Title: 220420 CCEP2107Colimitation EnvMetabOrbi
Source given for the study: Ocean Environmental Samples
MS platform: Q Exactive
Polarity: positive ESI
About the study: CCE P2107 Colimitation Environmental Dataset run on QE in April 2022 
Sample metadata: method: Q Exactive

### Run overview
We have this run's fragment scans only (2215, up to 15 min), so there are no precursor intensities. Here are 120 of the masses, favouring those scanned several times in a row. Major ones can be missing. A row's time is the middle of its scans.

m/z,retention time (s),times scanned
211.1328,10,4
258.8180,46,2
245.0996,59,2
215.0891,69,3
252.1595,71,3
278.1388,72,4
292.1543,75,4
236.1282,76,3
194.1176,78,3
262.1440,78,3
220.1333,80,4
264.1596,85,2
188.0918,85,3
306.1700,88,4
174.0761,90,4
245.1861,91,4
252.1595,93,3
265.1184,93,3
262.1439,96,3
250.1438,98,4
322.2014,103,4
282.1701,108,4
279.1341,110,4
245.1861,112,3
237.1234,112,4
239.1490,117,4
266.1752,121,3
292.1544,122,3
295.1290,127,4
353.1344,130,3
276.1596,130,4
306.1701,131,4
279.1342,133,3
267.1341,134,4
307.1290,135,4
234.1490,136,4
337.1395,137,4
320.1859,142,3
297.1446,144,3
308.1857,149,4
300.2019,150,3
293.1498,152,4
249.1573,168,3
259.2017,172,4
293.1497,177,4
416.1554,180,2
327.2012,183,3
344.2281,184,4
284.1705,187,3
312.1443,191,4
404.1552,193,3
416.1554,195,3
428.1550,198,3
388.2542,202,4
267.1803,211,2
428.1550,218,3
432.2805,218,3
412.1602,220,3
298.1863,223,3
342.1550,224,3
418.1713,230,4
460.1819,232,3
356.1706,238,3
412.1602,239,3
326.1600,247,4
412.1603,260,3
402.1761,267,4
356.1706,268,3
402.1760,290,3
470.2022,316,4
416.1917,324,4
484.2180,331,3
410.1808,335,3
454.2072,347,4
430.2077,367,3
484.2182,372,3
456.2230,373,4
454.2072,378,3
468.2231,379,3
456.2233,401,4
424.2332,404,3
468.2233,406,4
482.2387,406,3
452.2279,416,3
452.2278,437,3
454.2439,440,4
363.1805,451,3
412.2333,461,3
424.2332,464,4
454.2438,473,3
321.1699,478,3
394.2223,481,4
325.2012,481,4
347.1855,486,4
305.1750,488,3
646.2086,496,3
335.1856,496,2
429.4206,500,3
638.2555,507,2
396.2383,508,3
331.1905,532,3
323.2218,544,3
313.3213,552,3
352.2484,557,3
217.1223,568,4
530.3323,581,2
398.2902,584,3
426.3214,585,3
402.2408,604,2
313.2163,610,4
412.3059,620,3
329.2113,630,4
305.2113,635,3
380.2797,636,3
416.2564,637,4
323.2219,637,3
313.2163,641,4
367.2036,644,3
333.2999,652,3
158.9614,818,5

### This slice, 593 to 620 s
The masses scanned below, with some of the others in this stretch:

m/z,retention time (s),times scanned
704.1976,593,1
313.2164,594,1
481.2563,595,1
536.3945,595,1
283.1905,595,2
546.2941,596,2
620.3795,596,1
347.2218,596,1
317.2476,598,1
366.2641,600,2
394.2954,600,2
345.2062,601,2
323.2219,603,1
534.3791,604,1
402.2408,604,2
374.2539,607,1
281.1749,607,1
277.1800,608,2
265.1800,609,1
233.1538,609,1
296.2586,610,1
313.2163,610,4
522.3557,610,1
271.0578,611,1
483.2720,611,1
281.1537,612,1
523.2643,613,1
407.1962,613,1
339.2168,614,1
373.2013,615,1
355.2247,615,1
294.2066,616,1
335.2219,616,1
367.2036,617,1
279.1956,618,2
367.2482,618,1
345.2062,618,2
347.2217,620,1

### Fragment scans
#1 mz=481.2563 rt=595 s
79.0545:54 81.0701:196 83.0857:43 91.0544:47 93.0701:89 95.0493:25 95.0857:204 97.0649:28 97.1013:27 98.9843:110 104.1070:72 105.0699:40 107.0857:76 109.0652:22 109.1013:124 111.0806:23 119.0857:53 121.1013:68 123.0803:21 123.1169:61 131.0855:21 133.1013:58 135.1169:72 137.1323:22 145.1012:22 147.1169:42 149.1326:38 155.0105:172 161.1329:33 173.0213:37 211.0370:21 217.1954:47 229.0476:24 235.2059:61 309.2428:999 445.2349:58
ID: [M+H]+ of LPG 16:2, C22H41O9P.

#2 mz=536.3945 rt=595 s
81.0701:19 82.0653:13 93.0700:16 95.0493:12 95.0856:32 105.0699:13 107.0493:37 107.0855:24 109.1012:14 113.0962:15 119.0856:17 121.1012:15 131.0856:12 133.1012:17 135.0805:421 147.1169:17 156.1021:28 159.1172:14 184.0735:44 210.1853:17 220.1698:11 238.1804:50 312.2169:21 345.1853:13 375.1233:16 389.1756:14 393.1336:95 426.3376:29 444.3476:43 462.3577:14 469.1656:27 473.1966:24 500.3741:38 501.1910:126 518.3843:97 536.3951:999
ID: The ion is C31H54NO6+.

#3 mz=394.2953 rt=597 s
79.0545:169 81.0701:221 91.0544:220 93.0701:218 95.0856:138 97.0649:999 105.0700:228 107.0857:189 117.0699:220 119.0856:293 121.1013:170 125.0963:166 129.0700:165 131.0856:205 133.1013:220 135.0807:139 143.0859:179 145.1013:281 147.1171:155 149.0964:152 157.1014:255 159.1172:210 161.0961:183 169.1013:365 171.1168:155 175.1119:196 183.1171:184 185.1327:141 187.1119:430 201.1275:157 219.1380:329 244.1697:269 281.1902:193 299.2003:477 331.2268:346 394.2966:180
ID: The ion is C23H40NO4+.

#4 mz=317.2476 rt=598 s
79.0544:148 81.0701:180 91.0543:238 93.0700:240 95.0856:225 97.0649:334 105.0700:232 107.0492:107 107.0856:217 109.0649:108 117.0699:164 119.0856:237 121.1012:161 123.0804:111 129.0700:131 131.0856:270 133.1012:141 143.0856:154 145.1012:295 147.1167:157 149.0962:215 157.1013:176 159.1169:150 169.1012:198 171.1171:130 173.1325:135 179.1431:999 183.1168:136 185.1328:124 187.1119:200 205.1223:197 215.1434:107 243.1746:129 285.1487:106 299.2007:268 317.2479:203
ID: Likely formula C21H32O2 ([M+H]+, ion C21H33O2+).

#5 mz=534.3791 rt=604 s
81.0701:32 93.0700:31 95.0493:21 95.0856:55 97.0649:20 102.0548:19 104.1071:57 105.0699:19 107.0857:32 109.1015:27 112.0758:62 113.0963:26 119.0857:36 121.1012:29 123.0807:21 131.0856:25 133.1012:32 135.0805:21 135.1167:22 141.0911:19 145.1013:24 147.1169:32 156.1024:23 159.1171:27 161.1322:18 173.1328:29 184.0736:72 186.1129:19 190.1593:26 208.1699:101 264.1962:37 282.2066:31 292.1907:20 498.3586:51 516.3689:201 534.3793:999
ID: Formula only (level 4): ion C31H52NO6+; adduct uncertain.

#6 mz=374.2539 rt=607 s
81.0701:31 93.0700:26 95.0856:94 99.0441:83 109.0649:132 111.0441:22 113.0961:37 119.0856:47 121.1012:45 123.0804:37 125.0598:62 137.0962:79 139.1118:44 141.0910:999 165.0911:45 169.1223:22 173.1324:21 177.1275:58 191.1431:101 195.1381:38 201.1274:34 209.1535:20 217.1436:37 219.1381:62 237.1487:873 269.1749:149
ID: Likely formula C19H32O6 ([M+NH4]+, ion C19H36NO6+).

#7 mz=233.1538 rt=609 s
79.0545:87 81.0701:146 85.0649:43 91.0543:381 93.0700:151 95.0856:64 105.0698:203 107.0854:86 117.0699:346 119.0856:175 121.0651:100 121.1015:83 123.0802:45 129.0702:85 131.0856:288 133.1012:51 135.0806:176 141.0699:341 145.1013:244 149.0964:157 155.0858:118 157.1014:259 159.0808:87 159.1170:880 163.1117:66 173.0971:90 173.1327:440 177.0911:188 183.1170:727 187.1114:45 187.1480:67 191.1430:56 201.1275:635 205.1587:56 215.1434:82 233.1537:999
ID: The ion is C15H21O2+. Possibly formed in the source.

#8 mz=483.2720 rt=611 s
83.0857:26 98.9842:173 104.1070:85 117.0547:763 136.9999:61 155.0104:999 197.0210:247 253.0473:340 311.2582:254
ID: [M+H]+ of LPG 16:1, C22H43O9P.

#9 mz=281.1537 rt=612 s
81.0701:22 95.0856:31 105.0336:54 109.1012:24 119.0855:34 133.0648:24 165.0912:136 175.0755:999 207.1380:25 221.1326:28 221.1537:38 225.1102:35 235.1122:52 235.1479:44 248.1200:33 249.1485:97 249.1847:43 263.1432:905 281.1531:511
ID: The ion is C19H21O2+.

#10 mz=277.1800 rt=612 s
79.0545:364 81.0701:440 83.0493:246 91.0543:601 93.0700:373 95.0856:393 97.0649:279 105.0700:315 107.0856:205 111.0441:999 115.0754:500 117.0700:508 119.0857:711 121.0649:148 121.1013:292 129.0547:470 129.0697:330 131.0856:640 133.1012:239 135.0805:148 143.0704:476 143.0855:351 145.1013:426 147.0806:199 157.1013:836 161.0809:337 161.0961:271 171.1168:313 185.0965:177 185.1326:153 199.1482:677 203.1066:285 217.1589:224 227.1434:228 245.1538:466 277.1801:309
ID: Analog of nandrolone (CC12CCC3C4=C(CCC3C1CCC2O)CC(=O)CC4); mass difference +1.9793, +O -CH2. So [M+H]+ of C17H24O3. The formula is firmer than the structure.

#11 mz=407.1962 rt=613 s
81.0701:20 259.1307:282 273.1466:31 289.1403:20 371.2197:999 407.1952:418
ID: Likely formula C21H33ClO4 ([M+Na]+, ion C21H33ClNaO4+).
Chance of each structure for C21H33ClO4 [M+Na]+:
O=C(O)CCCC=CCC1C(Cl)CC(O)C1C=CC(O)C1CCCCC1 (23%)
COC(=O)CCCCCCC1C(Cl)CC(O)C1C#CC1(O)CCCCC1 (9%)
something else (68%)

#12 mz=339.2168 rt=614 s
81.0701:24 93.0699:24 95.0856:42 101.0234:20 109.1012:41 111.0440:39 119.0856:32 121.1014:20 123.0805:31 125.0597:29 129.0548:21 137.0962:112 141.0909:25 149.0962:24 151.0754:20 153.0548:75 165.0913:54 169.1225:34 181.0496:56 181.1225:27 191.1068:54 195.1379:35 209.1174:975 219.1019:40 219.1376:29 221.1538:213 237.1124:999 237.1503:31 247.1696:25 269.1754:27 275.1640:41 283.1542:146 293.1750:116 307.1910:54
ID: Likely formula C19H30O5 ([M+H]+, ion C19H31O5+).

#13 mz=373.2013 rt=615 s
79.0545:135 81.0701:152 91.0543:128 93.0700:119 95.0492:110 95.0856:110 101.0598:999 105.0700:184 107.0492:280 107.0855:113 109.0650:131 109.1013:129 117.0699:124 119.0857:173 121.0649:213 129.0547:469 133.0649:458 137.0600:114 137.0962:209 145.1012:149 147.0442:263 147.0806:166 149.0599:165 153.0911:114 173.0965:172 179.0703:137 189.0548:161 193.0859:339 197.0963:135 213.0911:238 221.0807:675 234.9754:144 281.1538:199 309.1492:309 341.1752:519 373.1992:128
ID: The ion is C22H29O5+.

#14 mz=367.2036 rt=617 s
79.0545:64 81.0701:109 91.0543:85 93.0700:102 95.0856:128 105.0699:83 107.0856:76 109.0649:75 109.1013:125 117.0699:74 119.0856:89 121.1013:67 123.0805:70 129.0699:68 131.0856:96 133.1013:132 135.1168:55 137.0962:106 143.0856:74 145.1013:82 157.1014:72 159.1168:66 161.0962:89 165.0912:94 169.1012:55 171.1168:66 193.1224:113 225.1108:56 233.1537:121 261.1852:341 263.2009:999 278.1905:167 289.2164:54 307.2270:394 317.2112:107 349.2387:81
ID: Low-mass fragments fit 137.0962 C9H13O+, 133.1013 C10H13+, 109.1013 C8H13+, 95.0856 C7H11+, 81.0701 C6H9+. Tentative formulas, best first: C20H32O4P+, score 0.20. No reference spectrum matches.

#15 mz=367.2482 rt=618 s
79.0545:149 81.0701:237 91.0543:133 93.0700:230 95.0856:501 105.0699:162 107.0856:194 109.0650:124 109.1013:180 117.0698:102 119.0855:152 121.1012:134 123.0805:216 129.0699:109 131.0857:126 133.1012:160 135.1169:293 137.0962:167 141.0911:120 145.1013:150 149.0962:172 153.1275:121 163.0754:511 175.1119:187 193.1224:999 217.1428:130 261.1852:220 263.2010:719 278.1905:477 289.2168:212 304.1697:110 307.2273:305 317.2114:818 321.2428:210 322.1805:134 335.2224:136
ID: The ion is C21H35O5+.

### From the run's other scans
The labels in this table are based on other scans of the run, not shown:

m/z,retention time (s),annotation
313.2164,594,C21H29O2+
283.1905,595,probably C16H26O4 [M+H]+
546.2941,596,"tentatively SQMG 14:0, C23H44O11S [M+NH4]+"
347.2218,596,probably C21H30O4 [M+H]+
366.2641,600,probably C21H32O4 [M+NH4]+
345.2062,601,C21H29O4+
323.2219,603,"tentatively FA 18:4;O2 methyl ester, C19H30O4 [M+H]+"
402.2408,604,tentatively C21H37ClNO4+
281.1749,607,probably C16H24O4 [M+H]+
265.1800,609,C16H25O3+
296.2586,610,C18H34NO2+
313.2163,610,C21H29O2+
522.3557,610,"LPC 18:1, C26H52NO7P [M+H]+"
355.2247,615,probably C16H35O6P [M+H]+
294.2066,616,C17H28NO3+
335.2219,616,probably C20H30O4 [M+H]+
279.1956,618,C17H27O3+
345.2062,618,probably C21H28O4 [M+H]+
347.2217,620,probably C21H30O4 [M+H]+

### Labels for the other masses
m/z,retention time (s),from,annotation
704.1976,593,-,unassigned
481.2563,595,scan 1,"LPG 16:2, C22H41O9P [M+H]+"
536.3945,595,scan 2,C31H54NO6+
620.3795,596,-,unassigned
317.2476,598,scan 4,probably C21H32O2 [M+H]+
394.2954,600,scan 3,C23H40NO4+
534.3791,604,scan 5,C31H52NO6+
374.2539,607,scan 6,probably C19H32O6 [M+NH4]+
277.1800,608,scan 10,probably C17H24O3 [M+H]+
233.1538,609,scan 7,C15H21O2+
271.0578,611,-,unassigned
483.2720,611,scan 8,"LPG 16:1, C22H43O9P [M+H]+"
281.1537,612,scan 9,C19H21O2+
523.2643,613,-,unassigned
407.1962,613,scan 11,probably C21H33ClO4 [M+Na]+
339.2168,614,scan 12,probably C19H30O5 [M+H]+
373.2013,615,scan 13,C22H29O5+
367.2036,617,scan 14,unassigned
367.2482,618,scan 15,C21H35O5+